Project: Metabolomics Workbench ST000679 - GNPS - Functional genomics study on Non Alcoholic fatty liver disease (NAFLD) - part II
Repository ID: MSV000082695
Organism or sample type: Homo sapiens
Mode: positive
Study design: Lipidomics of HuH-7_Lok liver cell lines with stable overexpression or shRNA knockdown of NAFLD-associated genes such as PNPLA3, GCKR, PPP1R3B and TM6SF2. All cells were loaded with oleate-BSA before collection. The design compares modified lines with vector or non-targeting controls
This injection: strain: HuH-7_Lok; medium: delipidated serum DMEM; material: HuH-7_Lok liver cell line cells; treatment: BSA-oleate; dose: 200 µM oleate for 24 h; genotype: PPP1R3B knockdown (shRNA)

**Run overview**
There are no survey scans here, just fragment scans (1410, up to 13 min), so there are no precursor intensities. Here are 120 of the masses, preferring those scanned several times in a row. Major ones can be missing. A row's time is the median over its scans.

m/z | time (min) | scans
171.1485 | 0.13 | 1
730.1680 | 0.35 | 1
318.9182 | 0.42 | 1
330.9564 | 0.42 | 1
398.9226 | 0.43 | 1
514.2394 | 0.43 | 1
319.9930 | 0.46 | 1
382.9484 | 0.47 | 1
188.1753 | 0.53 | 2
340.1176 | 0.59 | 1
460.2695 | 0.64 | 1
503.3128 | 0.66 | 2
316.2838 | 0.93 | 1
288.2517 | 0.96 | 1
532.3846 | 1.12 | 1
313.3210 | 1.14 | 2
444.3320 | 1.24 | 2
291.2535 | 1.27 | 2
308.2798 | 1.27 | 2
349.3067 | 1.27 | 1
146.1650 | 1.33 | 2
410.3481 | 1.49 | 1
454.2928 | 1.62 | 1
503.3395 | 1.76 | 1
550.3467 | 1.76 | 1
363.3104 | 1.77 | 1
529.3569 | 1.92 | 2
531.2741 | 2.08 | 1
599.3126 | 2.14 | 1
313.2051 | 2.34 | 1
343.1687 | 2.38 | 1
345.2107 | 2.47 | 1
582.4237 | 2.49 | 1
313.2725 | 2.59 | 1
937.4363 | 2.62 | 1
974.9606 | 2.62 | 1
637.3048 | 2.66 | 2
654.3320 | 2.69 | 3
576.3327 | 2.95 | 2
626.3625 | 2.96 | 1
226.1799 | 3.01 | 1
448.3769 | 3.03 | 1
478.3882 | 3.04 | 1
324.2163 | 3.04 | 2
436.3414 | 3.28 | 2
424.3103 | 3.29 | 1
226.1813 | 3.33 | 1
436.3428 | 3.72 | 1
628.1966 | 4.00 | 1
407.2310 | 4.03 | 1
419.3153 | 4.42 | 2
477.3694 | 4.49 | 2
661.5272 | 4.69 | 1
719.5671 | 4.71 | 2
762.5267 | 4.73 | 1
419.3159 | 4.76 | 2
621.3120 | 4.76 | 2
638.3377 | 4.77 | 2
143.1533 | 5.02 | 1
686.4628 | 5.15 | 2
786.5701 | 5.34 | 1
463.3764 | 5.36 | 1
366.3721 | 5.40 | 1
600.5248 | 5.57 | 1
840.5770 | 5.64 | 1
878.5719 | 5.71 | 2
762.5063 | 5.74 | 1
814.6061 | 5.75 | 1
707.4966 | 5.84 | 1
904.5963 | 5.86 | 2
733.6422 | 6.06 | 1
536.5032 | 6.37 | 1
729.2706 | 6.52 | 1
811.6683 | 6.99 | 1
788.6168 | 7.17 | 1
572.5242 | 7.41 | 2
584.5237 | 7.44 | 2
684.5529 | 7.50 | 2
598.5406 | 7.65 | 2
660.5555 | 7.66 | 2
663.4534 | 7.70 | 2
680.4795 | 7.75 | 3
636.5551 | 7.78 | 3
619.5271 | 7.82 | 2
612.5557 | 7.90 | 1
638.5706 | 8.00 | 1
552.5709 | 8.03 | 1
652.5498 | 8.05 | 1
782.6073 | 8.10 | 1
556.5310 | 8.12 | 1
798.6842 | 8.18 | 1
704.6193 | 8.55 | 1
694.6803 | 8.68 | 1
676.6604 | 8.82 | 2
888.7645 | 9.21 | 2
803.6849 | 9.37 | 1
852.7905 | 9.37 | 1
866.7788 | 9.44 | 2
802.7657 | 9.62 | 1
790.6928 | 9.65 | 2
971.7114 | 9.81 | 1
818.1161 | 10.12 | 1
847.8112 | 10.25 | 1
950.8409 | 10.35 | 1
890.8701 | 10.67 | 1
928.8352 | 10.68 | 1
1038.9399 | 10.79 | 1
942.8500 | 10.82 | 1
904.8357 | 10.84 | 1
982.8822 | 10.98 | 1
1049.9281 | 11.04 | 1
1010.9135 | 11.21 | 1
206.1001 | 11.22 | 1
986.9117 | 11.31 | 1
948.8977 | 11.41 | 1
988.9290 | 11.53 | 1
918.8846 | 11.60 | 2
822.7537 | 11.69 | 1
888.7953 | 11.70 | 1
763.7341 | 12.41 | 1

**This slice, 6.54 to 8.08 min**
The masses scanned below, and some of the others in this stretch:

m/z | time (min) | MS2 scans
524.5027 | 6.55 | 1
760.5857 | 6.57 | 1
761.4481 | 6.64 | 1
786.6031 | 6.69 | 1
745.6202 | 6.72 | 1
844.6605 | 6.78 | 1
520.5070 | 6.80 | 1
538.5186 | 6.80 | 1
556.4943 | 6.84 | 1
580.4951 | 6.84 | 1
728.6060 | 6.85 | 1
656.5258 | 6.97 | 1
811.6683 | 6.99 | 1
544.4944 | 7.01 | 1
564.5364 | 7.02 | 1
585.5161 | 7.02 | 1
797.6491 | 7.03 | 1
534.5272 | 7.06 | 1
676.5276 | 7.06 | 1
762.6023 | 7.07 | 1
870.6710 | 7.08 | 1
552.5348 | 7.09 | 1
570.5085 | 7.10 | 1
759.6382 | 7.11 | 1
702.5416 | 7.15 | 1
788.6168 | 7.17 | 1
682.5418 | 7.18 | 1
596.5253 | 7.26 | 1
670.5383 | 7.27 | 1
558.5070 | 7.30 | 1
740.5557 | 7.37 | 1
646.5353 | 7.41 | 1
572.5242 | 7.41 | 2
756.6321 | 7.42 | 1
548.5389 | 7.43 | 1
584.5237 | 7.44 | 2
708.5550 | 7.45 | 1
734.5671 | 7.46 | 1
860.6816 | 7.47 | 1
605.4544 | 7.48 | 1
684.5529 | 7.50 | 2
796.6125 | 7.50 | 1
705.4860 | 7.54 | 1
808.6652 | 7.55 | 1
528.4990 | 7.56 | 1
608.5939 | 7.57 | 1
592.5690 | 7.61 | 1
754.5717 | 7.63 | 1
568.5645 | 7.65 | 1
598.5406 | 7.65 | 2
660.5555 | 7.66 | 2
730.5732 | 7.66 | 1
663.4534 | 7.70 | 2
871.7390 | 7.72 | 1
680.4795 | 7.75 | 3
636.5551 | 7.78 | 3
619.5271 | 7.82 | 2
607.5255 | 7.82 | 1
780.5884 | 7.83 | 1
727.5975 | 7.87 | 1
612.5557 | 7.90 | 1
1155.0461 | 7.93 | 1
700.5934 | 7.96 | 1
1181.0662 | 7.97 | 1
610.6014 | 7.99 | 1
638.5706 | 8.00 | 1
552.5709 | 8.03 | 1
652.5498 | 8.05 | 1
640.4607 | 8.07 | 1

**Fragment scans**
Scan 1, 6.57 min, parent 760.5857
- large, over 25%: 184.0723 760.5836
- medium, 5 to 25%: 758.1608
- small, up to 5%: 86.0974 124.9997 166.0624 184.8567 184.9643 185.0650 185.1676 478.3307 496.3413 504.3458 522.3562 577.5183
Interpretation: Lipid: PC 34:1 (C42H82NO8P, [M+H]+). Sum composition; the individual chains are not resolved.
Peak assignments:
  m/z 86.0974 C5H12N+
  m/z 124.9997 C2H6O4P+
  m/z 184.0723 C5H15NO4P+
  m/z 496.3413 C24H51NO7P+
  m/z 522.3562 C26H53NO7P+
  m/z 577.5183 C37H69O4+
  m/z 760.5836 C42H83NO8P+ precursor

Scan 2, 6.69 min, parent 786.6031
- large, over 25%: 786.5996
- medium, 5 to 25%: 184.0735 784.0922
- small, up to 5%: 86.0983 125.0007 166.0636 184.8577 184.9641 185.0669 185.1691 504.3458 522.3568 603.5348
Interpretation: PC 36:2, C44H84NO8P, [M+H]+; phosphatidylcholine by its class-specific fragments. Only the total of carbons and double bonds is known.
Peak assignments:
  m/z 125.0007 C2H6O4P+
  m/z 184.0735 C5H15NO4P+
  m/z 504.3458 C26H51NO6P+
  m/z 522.3568 C26H53NO7P+
  m/z 786.5996 C44H85NO8P+ precursor

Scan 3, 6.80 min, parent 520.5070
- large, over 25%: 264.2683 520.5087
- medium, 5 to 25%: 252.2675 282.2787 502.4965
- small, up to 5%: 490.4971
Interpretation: Ion formula C34H66NO2+; adduct and structure open. Class: Sphingolipids.
Peak assignments:
  m/z 252.2675 C17H34N+
  m/z 264.2683 C18H34N+
  m/z 282.2787 C18H36NO+
  m/z 490.4971 C33H64NO+ (loss of CH2O)
  m/z 502.4965 C34H64NO+ (loss of H2O)
  m/z 520.5087 C34H66NO2+ precursor

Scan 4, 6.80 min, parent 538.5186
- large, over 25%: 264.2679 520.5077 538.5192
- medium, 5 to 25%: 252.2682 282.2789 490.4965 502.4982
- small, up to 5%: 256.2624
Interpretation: Lipid: Cer 18:1;O2/16:0 (C34H67NO3, [M+H]+).
Peak assignments:
  m/z 252.2682 C17H34N+
  m/z 264.2679 C18H34N+
  m/z 282.2789 C18H36NO+
  m/z 490.4965 C33H64NO+ (loss of CH4O2)
  m/z 502.4982 C34H64NO+ (loss of 2 H2O)
  m/z 520.5077 C34H66NO2+ (loss of H2O)
  m/z 538.5192 C34H68NO3+ precursor

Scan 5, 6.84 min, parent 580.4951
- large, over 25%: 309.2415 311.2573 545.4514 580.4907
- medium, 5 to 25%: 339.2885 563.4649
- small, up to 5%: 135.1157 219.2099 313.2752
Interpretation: diacylglycerol; DG 16:1_16:2; C35H62O5; [M+NH4]+.
Peak assignments:
  m/z 309.2415 C19H33O3+
  m/z 311.2573 C19H35O3+
  m/z 339.2885 C21H39O3+
  m/z 563.4649 C35H63O5+ (loss of NH3)
  m/z 580.4907 C35H66NO5+ precursor

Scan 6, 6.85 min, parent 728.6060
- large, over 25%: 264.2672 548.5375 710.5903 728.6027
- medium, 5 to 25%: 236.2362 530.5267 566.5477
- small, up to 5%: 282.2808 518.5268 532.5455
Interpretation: Likely formula C42H81NO8 ([M+H]+, ion C42H82NO8+). Class: Sphingolipids.
Peak assignments:
  m/z 236.2362 C16H30N+
  m/z 264.2672 C18H34N+
  m/z 530.5267 C36H68NO+
  m/z 548.5375 C36H70NO2+
  m/z 566.5477 C36H72NO3+
  m/z 710.5903 C42H80NO7+ (loss of H2O)
  m/z 728.6027 C42H82NO8+ precursor

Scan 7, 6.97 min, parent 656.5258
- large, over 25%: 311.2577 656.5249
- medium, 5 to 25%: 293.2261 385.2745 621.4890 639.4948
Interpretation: Level 3: DG 16:1_22:6 | C41H66O5 | [M+NH4]+.
Peak assignments:
  m/z 293.2261 C22H29+
  m/z 311.2577 C19H35O3+
  m/z 385.2745 C25H37O3+
  m/z 621.4890 C41H65O4+ (loss of H2O + NH3)
  m/z 639.4948 C41H67O5+ (loss of NH3)
  m/z 656.5249 C41H70NO5+ precursor

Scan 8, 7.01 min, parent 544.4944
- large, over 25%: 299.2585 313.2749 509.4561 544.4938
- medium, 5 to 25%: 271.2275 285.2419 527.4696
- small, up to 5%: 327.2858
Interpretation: Level 3: DG 29:0 | C32H62O5 | [M+NH4]+.
Peak assignments:
  m/z 271.2275 C16H31O3+
  m/z 285.2419 C17H33O3+
  m/z 299.2585 C18H35O3+
  m/z 313.2749 C19H37O3+
  m/z 509.4561 C32H61O4+ (loss of H2O + NH3)
  m/z 527.4696 C32H63O5+ (loss of NH3)
  m/z 544.4938 C32H66NO5+ precursor

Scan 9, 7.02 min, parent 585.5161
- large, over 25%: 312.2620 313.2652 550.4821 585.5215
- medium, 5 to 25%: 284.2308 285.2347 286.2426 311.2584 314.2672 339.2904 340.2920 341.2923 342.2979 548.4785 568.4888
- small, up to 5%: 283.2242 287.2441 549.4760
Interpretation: Tentative composition C34H69N2O5+. This ion alone may not settle the call.
Peak assignments:
  m/z 311.2584 C19H35O3+
  m/z 313.2652 C21H33N2+
  m/z 314.2672 C18H36NO3+
  m/z 339.2904 C21H39O3+
  m/z 342.2979 C20H40NO3+
  m/z 550.4821 C34H64NO4+ (loss of H2O + NH3)
  m/z 568.4888 C34H66NO5+ (loss of NH3)
  m/z 585.5215 C34H69N2O5+ precursor

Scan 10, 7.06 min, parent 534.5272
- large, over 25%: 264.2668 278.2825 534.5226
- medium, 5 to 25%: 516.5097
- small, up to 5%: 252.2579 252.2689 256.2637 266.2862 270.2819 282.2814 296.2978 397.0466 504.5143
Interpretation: Ion formula C35H68NO2+; adduct and structure open. Class: Sphingolipids.
Peak assignments:
  m/z 252.2689 C17H34N+
  m/z 264.2668 C18H34N+
  m/z 278.2825 C19H36N+
  m/z 504.5143 C34H66NO+ (loss of CH2O)
  m/z 516.5097 C35H66NO+ (loss of H2O)
  m/z 534.5226 C35H68NO2+ precursor

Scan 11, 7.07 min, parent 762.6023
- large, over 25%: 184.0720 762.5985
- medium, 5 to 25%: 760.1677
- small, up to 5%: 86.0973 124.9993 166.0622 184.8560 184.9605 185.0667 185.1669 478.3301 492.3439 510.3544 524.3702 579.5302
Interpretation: phosphatidylcholine; PC 34:0; C42H84NO8P; [M+H]+.
Peak assignments:
  m/z 86.0973 C5H12N+
  m/z 124.9993 C2H6O4P+
  m/z 184.0720 C5H15NO4P+
  m/z 524.3702 C26H55NO7P+
  m/z 579.5302 C37H71O4+
  m/z 762.5985 C42H85NO8P+ precursor

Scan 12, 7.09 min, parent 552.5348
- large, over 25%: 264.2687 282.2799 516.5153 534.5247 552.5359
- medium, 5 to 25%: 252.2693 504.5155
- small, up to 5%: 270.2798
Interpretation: The fragments point to ceramide: Cer 18:1;O2/17:0, C35H69NO3, [M+H]+.
Peak assignments:
  m/z 252.2693 C17H34N+
  m/z 264.2687 C18H34N+
  m/z 270.2798 C17H36NO+
  m/z 282.2799 C18H36NO+
  m/z 504.5155 C34H66NO+ (loss of CH4O2)
  m/z 516.5153 C35H66NO+ (loss of 2 H2O)
  m/z 534.5247 C35H68NO2+ (loss of H2O)
  m/z 552.5359 C35H70NO3+ precursor

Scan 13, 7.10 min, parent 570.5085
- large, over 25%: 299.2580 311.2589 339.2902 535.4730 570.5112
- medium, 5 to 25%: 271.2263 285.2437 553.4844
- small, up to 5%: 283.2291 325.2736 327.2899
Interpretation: Lipid: DG 31:1 (C34H64O5, [M+NH4]+). Sum composition; the individual chains are not resolved.
Peak assignments:
  m/z 271.2263 C16H31O3+
  m/z 285.2437 C17H33O3+
  m/z 299.2580 C18H35O3+
  m/z 311.2589 C19H35O3+
  m/z 327.2899 C20H39O3+
  m/z 339.2902 C21H39O3+
  m/z 535.4730 C34H63O4+ (loss of H2O + NH3)
  m/z 553.4844 C34H65O5+ (loss of NH3)
  m/z 570.5112 C34H68NO5+ precursor

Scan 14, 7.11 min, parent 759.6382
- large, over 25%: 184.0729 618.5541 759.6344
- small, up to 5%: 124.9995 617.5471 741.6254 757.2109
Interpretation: sphingomyelin; SM 38:1;O2; C43H87N2O6P; [M+H]+.
Peak assignments:
  m/z 184.0729 C5H15NO4P+
  m/z 741.6254 C43H86N2O5P+ (loss of H2O)
  m/z 759.6344 C43H88N2O6P+ precursor

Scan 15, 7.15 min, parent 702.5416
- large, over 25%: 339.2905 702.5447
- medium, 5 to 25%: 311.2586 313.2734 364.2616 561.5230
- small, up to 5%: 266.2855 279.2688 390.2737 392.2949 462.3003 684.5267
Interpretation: Likely formula C39H76NO7P ([M+H]+, ion C39H77NO7P+). Class: Glycerophospholipids.
Peak assignments:
  m/z 311.2586 C19H35O3+
  m/z 313.2734 C19H37O3+
  m/z 339.2905 C21H39O3+
  m/z 390.2737 C20H41NO4P+
  m/z 462.3003 C23H45NO6P+
  m/z 561.5230 C37H69O3+
  m/z 702.5447 C39H77NO7P+ precursor

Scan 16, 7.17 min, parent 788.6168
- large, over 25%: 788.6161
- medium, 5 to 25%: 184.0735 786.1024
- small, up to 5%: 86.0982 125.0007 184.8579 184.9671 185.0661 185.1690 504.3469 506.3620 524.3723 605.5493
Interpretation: phosphatidylcholine; PC 36:1; C44H86NO8P; [M+H]+. Sum composition; the individual chains are not resolved.
Peak assignments:
  m/z 125.0007 C2H6O4P+
  m/z 184.0735 C5H15NO4P+
  m/z 524.3723 C26H55NO7P+
  m/z 605.5493 C39H73O4+
  m/z 788.6161 C44H87NO8P+ precursor

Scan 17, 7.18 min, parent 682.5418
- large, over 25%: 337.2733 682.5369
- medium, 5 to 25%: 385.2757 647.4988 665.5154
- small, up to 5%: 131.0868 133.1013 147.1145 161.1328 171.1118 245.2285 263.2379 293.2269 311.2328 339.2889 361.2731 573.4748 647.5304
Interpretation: Lipid: DG 18:2_22:6 (C43H68O5, [M+NH4]+).
Peak assignments:
  m/z 293.2269 C22H29+
  m/z 337.2733 C21H37O3+
  m/z 339.2889 C21H39O3+
  m/z 361.2731 C23H37O3+
  m/z 385.2757 C25H37O3+
  m/z 647.4988 C43H67O4+ (loss of H2O + NH3)
  m/z 665.5154 C43H69O5+ (loss of NH3)
  m/z 682.5369 C43H72NO5+ precursor

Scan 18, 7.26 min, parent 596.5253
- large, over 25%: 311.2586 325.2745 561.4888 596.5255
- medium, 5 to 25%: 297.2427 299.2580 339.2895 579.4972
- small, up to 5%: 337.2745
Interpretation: The fragments point to diacylglycerol: DG 16:1_17:1, C36H66O5, [M+NH4]+.
Peak assignments:
  m/z 297.2427 C18H33O3+
  m/z 299.2580 C18H35O3+
  m/z 311.2586 C19H35O3+
  m/z 325.2745 C20H37O3+
  m/z 337.2745 C21H37O3+
  m/z 339.2895 C21H39O3+
  m/z 561.4888 C36H65O4+ (loss of H2O + NH3)
  m/z 579.4972 C36H67O5+ (loss of NH3)
  m/z 596.5255 C36H70NO5+ precursor

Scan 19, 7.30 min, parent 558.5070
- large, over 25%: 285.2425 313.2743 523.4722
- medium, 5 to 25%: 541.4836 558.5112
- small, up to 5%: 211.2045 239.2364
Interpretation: diacylglycerol; DG 14:0_16:0; C33H64O5; [M+NH4]+. Branching and the place of the chain on the backbone are not determined.
Peak assignments:
  m/z 285.2425 C17H33O3+
  m/z 313.2743 C19H37O3+
  m/z 523.4722 C33H63O4+ (loss of H2O + NH3)
  m/z 541.4836 C33H65O5+ (loss of NH3)
  m/z 558.5112 C33H68NO5+ precursor

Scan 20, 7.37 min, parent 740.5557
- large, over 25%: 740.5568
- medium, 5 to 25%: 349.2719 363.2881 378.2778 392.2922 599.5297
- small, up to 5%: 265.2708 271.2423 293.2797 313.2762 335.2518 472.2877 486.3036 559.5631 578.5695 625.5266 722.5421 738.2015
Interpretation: Likely formula C42H78NO7P ([M+H]+, ion C42H79NO7P+). Class: Glycerophospholipids.
Peak assignments:
  m/z 271.2423 C20H31+
  m/z 313.2762 C22H35N+•
  m/z 349.2719 C22H37O3+
  m/z 363.2881 C23H39O3+
  m/z 722.5421 C42H77NO6P+ (loss of H2O)
  m/z 740.5568 C42H79NO7P+ precursor

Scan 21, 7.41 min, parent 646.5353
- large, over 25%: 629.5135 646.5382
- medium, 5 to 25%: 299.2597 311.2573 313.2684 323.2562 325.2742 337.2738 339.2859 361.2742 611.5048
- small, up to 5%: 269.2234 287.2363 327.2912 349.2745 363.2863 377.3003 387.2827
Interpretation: Tentative composition C40H72NO5+.
Peak assignments:
  m/z 287.2363 C20H31O+
  m/z 311.2573 C19H35O3+
  m/z 323.2562 C20H35O3+
  m/z 325.2742 C20H37O3+
  m/z 337.2738 C21H37O3+
  m/z 349.2745 C22H37O3+
  m/z 361.2742 C23H37O3+
  m/z 363.2863 C23H39O3+
  m/z 611.5048 C40H67O4+ (loss of H2O + NH3)
  m/z 629.5135 C40H69O5+ (loss of NH3)
  m/z 646.5382 C40H72NO5+ precursor

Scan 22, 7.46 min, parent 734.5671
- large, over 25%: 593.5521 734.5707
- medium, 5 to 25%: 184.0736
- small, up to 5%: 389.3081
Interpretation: Tentative composition C40H81NO8P+. Class: Glycerophospholipids.
Peak assignments:
  m/z 184.0736 C5H15NO4P+
  m/z 593.5521 C38H73O4+
  m/z 734.5707 C40H81NO8P+ precursor

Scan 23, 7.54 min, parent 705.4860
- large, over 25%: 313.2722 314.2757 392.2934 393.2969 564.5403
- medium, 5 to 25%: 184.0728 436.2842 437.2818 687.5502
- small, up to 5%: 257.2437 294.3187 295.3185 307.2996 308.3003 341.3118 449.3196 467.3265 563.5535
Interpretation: Tentative composition C43H70KO5+.
Peak assignments:
  m/z 307.2996 C21H39O+
  m/z 313.2722 C19H37O3+
  m/z 392.2934 C24H40O4+•
  m/z 393.2969 C24H41O4+
  m/z 437.2818 C27H42KO2+

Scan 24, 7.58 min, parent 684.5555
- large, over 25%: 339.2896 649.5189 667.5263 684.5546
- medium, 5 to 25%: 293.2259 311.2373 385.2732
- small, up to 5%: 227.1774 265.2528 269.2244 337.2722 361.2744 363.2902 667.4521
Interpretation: The fragments point to diacylglycerol: DG 18:1_22:6, C43H70O5, [M+NH4]+. Double-bond positions are not determined.
Peak assignments:
  m/z 293.2259 C22H29+
  m/z 311.2373 C22H31O+
  m/z 339.2896 C21H39O3+
  m/z 385.2732 C25H37O3+
  m/z 649.5189 C43H69O4+ (loss of H2O + NH3)
  m/z 667.5263 C43H71O5+ (loss of NH3)
  m/z 684.5546 C43H74NO5+ precursor

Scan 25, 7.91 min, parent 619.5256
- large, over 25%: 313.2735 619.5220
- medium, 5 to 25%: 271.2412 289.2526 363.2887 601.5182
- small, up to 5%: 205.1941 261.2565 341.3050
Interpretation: Formula candidates: C34H71N2O7+ 0.52; C39H71O5+ 0.42. If right, neutral C34H70N2O7, [M+H]+. If C34H71N2O7+: fragment formulas: 601.5182 C34H69N2O6+, 313.2735 C19H37O3+, 289.2526 C20H33O+, 271.2412 C20H31+, 205.1941 C15H25+. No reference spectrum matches.

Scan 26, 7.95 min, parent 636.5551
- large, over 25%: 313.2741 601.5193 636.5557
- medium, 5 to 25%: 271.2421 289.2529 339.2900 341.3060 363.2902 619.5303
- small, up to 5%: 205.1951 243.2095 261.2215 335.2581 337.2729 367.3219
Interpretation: Fragments are those of a diacylglycerol. Mass fits DG 16:0_20:3, C39H70O5, as [M+NH4]+.
Peak assignments:
  m/z 205.1951 C15H25+
  m/z 271.2421 C20H31+
  m/z 289.2529 C20H33O+
  m/z 313.2741 C19H37O3+
  m/z 339.2900 C21H39O3+
  m/z 341.3060 C21H41O3+
  m/z 363.2902 C23H39O3+
  m/z 601.5193 C39H69O4+ (loss of H2O + NH3)
  m/z 619.5303 C39H71O5+ (loss of NH3)
  m/z 636.5557 C39H74NO5+ precursor

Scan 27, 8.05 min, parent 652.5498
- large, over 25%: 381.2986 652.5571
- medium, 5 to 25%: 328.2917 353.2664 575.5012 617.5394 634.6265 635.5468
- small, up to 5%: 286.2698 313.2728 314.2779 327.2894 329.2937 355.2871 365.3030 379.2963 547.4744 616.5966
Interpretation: Formula candidates: C39H74NO6+ 0.46. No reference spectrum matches. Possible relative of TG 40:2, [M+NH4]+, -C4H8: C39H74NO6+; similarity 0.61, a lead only.

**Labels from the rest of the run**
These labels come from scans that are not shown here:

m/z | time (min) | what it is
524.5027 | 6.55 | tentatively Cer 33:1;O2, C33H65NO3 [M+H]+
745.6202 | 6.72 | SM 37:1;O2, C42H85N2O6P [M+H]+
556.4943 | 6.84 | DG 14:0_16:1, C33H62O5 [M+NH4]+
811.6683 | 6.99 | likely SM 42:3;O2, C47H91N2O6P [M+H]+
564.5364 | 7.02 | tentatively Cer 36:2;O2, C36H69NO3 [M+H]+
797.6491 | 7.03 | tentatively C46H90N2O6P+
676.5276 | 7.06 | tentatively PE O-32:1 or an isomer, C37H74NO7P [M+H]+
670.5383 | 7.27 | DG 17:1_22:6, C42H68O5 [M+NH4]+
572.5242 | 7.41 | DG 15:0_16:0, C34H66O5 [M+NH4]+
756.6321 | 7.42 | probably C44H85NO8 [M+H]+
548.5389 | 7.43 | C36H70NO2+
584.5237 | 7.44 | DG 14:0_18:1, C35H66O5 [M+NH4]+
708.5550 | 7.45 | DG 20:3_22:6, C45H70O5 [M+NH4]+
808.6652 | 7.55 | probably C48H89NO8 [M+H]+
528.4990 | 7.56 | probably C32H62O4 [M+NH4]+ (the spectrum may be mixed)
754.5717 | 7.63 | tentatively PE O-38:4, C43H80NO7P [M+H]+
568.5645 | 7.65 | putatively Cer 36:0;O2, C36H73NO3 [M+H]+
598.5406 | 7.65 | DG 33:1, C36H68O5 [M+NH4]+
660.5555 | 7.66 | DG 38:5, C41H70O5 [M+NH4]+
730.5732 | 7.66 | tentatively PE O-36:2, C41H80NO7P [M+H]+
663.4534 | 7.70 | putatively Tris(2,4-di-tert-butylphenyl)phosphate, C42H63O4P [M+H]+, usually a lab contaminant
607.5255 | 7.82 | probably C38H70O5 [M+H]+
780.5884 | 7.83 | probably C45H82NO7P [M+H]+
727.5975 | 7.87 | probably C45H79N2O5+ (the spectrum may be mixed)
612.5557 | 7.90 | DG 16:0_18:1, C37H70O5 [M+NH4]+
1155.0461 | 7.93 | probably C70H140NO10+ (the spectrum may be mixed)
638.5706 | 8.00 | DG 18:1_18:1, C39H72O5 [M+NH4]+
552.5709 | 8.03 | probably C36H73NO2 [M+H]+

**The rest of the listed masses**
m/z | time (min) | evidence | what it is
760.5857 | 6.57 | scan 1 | PC 34:1, C42H82NO8P [M+H]+
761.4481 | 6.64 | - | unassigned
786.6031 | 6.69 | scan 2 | PC 36:2, C44H84NO8P [M+H]+
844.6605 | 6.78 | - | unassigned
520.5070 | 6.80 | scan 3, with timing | probably [M+H-H2O]+ of the molecule that gives 538.5186 (Cer 18:1;O2/16:0)
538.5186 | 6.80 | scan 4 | Cer 18:1;O2/16:0, C34H67NO3 [M+H]+
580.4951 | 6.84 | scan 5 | DG 16:1_16:2, C35H62O5 [M+NH4]+
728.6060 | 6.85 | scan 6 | probably C42H81NO8 [M+H]+
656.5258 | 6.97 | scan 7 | DG 16:1_22:6, C41H66O5 [M+NH4]+
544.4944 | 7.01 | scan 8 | DG 29:0, C32H62O5 [M+NH4]+
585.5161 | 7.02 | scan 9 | tentatively C34H69N2O5+
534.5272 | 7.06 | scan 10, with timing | probably [M+H-H2O]+ of the molecule that gives 552.5348 (Cer 18:1;O2/17:0)
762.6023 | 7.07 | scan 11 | PC 34:0, C42H84NO8P [M+H]+
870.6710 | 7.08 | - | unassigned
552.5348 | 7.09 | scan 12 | Cer 18:1;O2/17:0, C35H69NO3 [M+H]+
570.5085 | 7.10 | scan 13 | DG 31:1, C34H64O5 [M+NH4]+
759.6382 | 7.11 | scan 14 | SM 38:1;O2, C43H87N2O6P [M+H]+
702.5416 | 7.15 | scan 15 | probably C39H76NO7P [M+H]+
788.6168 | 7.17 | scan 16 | PC 36:1, C44H86NO8P [M+H]+
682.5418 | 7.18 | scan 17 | DG 18:2_22:6, C43H68O5 [M+NH4]+
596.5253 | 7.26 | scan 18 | DG 16:1_17:1, C36H66O5 [M+NH4]+
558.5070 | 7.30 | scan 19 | DG 14:0_16:0, C33H64O5 [M+NH4]+
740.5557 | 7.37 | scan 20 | probably C42H78NO7P [M+H]+
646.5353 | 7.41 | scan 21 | tentatively C40H72NO5+
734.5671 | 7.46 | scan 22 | tentatively C40H81NO8P+
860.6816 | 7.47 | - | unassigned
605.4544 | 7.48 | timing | probably [M+K]+ of the molecule that gives 584.5237 (DG 14:0_18:1)
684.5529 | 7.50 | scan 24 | DG 18:1_22:6, C43H70O5 [M+NH4]+
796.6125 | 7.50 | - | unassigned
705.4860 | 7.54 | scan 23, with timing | probably [M+K]+ of the molecule that gives 684.5529 (DG 18:1_22:6)
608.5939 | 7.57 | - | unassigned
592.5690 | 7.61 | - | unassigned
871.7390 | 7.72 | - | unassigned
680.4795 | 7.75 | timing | probably [M+NH4]+ of the molecule that gives 663.4534 (putatively Tris(2,4-di-tert-butylphenyl)phosphate), usually a lab contaminant
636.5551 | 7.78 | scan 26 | DG 16:0_20:3, C39H70O5 [M+NH4]+
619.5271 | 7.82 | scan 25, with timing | probably [M+H]+ of the molecule that gives 636.5551 (DG 16:0_20:3)
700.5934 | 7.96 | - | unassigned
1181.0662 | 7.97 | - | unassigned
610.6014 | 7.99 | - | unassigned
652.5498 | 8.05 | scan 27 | unassigned
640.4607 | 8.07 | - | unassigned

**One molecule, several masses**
- At 6.80 min, 2 masses probably come from one molecule, Cer 18:1;O2/16:0 (C34H67NO3): 538.5186 [M+H]+ and 520.5070 [M+H-H2O]+.
- At 7.09 min, 2 masses probably come from one molecule, Cer 18:1;O2/17:0 (C35H69NO3): 552.5348 [M+H]+ and 534.5272 [M+H-H2O]+.
- At 7.44 min, 2 masses probably come from one molecule, DG 14:0_18:1 (C35H66O5): 584.5237 [M+NH4]+ and 605.4544 [M+K]+.
- At 7.50 min, 2 masses probably come from one molecule, DG 18:1_22:6 (C43H70O5): 684.5529 [M+NH4]+ and 705.4860 [M+K]+.
- At 7.70 min, 2 masses probably come from one molecule, putatively Tris(2,4-di-tert-butylphenyl)phosphate (C42H63O4P), usually a lab contaminant: 663.4534 [M+H]+ and 680.4795 [M+NH4]+.
- At 7.78 min, 2 masses probably come from one molecule, DG 16:0_20:3 (C39H70O5): 636.5551 [M+NH4]+ and 619.5271 [M+H]+.